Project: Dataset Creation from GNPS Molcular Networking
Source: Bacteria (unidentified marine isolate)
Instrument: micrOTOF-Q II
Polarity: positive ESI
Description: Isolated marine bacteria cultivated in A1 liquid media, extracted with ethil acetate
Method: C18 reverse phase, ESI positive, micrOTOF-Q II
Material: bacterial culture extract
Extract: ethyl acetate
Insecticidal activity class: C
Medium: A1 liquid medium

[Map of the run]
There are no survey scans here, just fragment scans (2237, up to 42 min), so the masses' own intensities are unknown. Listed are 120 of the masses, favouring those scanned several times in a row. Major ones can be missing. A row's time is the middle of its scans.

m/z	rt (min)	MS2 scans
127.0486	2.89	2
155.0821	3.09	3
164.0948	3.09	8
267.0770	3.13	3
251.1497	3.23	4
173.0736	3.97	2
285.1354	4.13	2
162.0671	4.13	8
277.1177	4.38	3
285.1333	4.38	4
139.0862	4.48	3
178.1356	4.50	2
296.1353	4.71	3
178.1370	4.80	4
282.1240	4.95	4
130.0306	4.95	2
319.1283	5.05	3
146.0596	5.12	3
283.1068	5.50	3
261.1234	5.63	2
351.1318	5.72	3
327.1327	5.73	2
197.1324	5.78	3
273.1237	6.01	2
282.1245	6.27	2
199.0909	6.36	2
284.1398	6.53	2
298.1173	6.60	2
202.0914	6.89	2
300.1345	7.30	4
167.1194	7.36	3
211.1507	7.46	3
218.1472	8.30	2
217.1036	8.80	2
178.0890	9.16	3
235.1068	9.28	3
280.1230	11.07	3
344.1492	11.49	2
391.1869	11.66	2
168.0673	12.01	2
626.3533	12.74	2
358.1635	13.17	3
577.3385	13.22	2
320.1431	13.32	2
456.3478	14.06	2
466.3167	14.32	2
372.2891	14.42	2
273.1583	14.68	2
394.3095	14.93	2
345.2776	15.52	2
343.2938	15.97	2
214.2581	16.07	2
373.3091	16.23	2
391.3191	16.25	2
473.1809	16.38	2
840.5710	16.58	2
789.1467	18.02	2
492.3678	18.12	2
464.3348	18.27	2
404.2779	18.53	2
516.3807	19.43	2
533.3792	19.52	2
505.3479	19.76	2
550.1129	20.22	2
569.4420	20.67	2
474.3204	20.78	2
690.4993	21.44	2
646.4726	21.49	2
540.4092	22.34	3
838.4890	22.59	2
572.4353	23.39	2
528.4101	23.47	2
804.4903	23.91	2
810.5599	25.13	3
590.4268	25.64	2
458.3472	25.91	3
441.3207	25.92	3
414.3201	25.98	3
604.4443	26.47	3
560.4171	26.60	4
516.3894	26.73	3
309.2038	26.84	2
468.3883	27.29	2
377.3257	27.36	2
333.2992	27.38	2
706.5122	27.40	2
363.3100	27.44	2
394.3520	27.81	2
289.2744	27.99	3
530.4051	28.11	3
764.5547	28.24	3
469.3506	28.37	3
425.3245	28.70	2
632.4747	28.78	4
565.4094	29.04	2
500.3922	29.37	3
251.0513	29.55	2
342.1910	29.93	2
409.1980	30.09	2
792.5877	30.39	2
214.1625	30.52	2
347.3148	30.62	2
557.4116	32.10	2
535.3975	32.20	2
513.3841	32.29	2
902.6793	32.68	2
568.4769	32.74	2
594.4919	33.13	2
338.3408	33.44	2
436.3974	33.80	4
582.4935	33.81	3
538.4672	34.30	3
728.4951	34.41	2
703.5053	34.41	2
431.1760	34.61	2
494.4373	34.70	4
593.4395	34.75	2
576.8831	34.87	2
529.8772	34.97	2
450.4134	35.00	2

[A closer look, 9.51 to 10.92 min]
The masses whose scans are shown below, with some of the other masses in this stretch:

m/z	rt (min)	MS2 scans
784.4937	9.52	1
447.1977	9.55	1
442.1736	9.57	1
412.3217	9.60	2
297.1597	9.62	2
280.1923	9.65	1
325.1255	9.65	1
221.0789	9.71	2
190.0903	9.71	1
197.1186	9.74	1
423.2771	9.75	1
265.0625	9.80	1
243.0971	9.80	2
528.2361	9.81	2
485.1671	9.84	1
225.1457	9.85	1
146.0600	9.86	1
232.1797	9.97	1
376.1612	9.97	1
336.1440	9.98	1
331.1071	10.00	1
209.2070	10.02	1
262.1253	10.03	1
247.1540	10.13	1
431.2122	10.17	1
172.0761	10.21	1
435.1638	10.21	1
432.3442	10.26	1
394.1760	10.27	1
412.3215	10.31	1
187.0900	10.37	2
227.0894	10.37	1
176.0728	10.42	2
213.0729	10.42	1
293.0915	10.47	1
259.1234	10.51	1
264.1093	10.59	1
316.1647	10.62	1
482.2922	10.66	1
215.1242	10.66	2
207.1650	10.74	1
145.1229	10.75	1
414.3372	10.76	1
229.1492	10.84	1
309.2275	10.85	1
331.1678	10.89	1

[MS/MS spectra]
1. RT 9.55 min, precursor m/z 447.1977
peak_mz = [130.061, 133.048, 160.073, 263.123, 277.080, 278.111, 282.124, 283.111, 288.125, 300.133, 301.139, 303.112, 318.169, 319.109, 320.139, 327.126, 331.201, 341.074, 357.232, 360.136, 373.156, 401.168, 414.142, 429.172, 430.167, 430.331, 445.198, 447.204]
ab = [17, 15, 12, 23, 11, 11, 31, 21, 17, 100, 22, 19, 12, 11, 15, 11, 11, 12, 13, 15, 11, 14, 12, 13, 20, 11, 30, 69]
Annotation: Ranked ion formulas (unconfirmed): C19H31N2O10+, score 0.08. Precursor loses NH3 to 430.167.

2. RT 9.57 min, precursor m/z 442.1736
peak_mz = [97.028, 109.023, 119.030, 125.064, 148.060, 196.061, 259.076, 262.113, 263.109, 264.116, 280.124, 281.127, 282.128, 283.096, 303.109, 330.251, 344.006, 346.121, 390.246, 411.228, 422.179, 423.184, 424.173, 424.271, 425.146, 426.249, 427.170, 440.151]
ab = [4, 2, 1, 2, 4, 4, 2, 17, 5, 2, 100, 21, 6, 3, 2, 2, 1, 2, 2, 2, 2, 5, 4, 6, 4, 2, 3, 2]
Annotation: No confident match or formula.

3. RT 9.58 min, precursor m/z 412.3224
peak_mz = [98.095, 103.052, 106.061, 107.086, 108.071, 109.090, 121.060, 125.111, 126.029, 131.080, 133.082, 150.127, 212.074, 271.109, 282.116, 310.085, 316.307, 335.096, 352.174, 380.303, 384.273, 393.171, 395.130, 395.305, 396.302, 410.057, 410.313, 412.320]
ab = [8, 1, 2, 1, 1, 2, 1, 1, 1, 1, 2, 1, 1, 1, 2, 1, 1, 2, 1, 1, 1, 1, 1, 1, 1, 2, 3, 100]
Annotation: Small ions: 107.086 C8H11+, 98.095 C6H12N+.

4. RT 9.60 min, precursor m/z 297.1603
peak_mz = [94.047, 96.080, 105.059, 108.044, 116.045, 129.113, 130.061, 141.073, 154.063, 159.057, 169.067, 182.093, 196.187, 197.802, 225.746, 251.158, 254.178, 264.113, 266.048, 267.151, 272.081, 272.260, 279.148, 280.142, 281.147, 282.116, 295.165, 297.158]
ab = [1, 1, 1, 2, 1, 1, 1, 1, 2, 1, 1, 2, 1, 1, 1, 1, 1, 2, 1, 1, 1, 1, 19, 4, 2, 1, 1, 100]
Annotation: Best ion formula, uncertain: C18H21N2O2+.
Fragment ions: 96.080: C6H10N+ | 108.044: C6H6NO+ | 154.063: C11H8N+ | 279.148: C18H19N2O+ loss of H2O | 297.158: C18H21N2O2+ (precursor)

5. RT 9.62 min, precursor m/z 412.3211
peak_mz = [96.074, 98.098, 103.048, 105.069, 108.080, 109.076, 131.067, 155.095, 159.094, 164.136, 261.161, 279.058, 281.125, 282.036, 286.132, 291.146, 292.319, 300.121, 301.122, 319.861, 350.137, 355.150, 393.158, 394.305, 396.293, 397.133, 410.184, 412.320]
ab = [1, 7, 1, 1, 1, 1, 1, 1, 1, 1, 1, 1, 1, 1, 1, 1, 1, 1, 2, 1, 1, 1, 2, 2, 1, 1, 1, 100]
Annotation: Best ion formula, uncertain: C27H42NO2+.

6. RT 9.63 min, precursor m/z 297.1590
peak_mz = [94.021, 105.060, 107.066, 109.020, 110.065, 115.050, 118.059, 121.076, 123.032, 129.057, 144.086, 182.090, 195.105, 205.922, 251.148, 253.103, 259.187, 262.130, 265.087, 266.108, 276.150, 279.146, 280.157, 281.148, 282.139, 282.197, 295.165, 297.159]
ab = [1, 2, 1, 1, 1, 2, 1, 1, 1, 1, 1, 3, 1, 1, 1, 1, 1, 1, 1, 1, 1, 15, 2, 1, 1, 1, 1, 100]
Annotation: Best ion formula, uncertain: C18H21N2O2+.
Fragment ions: 115.050: C4H7N2O2+ | 121.076: C7H9N2+ | 279.146: C18H19N2O+ loss of H2O | 297.159: C18H21N2O2+ (precursor)

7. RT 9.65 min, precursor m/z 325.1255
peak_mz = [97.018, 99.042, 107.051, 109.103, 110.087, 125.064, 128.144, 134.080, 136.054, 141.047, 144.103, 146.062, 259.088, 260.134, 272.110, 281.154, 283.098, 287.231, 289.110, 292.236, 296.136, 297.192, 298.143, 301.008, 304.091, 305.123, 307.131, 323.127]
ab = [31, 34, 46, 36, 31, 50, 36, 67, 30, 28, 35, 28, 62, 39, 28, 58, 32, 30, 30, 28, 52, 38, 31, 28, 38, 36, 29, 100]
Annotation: Best ion formula, uncertain: C16H21O7+. This spectrum alone may not be enough to confirm it.

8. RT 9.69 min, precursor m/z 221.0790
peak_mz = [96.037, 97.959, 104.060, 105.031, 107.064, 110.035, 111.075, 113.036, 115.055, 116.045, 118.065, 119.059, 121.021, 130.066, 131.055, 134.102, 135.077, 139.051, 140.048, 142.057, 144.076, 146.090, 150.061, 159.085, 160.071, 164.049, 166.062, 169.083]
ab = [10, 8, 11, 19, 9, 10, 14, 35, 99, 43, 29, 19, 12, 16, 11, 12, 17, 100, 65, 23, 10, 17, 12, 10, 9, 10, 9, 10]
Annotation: Precursor loses C3H2O3 to 135.077. Small ions: 146.090 C5H12N3O2+.

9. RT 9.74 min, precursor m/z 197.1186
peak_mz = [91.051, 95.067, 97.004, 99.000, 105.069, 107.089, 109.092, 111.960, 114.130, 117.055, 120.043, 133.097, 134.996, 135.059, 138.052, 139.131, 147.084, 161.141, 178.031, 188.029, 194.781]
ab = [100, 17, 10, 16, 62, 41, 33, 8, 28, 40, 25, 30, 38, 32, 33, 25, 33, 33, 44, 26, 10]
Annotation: Precursor loses HCl to 161.141. Small ions: 161.141 C6H17N4O+.

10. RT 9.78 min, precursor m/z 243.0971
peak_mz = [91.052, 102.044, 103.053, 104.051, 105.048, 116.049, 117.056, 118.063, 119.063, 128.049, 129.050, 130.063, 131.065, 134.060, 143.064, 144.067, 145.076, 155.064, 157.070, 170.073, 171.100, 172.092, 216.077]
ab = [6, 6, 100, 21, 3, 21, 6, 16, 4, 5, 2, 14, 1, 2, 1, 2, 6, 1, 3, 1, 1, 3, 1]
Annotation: Ranked ion formulas (unconfirmed): C10H15N2O5+, score 0.36; C14H15N2S+, score 0.12.

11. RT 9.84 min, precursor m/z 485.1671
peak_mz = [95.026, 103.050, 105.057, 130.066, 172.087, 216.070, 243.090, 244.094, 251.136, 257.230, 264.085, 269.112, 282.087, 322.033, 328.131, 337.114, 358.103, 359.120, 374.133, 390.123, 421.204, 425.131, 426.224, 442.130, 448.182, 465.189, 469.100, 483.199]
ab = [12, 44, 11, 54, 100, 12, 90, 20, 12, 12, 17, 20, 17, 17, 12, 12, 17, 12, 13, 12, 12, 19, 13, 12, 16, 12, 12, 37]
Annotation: Possibly a dimer of the ion at 243.090. Precursor loses C8H13NO5 to 282.087.

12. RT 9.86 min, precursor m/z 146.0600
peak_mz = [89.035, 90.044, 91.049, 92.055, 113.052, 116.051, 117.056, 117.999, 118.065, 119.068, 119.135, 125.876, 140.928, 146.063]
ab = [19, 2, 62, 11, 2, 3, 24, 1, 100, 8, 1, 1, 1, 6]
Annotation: The ion is C9H8NO+. This scan alone may not settle the call.
Fragment ions: 118.065: C8H8N+ loss of CO

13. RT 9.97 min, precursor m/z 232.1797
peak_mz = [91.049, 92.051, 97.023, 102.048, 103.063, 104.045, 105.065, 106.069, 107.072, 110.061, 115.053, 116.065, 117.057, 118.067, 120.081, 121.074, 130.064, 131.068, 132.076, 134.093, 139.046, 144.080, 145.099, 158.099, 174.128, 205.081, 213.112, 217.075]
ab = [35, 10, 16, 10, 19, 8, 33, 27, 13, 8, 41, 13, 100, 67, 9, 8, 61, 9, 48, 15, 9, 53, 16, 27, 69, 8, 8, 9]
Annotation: The ion is C14H22N3+.
Fragment ions: 115.053: C9H7+ | 120.081: C8H10N+ | 121.074: C7H9N2+ | 130.064: C9H8N+ | 144.080: C10H10N+ loss of C4H12N2 | 145.099: C11H13+ loss of C3H9N3 | 174.128: C12H16N+ loss of C2H6N2

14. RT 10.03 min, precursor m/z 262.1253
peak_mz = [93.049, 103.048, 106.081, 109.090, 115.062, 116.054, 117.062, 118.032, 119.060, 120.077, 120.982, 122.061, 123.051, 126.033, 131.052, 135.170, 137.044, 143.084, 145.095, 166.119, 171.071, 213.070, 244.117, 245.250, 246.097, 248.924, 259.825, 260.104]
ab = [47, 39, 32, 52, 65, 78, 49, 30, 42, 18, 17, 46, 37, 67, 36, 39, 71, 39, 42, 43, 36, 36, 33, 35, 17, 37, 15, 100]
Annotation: Small ions: 145.095 C6H13N2O2+, 103.048 C3H7N2O2+.

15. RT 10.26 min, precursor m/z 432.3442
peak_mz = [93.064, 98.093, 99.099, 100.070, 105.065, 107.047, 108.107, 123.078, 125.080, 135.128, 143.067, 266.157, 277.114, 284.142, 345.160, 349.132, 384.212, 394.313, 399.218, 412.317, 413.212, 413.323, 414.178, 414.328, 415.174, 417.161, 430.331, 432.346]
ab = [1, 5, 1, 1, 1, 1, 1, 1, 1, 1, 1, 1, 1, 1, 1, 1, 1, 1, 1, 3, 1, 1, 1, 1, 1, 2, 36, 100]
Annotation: Ranked ion formulas (unconfirmed): C27H46NO3+, score 0.18.

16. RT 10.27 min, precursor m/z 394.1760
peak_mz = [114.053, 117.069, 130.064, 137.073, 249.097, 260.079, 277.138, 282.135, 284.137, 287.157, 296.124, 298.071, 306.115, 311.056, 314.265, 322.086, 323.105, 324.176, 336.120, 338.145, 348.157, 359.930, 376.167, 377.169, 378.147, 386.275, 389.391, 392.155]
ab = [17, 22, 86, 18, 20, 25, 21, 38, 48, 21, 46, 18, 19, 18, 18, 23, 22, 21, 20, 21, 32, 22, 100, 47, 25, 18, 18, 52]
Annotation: Ranked ion formulas (unconfirmed): C22H24N3O4+, score 0.77. Top candidate: [M+H]+ of C22H23N3O4. Assuming C22H24N3O4+: peaks explained: 378.147 C21H20N3O4+, 376.167 C22H22N3O3+, 338.145 C19H20N3O3+, 336.120 C20H18NO4+, 296.124 C18H18NO3+, 284.137 C16H18N3O2+, 260.079 C16H10N3O+, 130.064 C9H8N+, 117.069 C9H9+, 114.053 C5H8NO2+.

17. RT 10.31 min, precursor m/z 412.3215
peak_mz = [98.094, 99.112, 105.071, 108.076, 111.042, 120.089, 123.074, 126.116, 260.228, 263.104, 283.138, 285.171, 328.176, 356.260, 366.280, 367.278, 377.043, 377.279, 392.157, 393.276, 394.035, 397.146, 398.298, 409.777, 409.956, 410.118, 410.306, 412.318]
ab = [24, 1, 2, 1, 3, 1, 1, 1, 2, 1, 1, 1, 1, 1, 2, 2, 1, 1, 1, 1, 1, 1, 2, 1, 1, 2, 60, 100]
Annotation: Ranked ion formulas (unconfirmed): C27H42NO2+, score 0.64. Assuming C27H42NO2+: fragment formulas: 111.042 C6H7O2+, 98.094 C6H12N+.

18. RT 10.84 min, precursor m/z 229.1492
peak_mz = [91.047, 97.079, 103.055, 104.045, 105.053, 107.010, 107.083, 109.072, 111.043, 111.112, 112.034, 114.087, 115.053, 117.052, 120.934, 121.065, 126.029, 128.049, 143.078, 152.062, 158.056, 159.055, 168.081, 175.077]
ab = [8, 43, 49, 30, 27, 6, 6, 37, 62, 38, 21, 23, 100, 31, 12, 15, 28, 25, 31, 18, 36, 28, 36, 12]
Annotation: Small ions: 105.053 C4H9O3+.

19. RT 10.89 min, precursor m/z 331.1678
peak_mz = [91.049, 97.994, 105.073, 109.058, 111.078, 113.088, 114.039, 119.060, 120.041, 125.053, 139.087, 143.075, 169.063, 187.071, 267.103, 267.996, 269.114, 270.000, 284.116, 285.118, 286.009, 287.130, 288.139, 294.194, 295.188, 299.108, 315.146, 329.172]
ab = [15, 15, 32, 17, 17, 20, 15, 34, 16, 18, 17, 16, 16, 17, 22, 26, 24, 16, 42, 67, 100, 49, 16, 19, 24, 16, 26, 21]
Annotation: Precursor loses HCl to 295.188.

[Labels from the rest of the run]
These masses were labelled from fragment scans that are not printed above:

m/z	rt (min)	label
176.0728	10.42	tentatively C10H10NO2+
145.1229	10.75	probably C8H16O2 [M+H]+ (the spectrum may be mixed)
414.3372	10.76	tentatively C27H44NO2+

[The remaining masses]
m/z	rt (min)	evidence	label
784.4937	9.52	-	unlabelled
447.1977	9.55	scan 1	unlabelled
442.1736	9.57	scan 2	unlabelled
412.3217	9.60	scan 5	tentatively C27H42NO2+
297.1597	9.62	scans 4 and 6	tentatively C18H21N2O2+
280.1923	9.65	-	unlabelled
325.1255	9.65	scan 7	tentatively C16H21O7+
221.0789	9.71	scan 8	unlabelled
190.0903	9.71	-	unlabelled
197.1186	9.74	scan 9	unlabelled
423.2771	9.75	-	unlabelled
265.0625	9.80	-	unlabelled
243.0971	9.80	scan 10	unlabelled
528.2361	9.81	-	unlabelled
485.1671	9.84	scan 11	unlabelled
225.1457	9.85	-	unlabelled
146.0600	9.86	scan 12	probably C9H8NO+
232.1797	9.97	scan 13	C14H22N3+
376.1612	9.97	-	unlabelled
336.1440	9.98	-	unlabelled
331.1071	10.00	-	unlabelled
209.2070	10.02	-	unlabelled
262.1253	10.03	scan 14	unlabelled
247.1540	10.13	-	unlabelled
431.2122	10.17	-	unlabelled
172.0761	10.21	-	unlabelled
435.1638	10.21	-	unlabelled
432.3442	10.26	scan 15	unlabelled
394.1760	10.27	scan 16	unlabelled
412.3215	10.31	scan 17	unlabelled
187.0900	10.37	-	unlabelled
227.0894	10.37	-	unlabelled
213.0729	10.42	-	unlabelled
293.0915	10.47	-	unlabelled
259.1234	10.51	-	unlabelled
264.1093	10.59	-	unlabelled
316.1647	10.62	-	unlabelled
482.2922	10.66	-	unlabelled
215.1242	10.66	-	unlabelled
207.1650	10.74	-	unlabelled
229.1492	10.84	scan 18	unlabelled
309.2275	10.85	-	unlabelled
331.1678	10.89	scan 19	unlabelled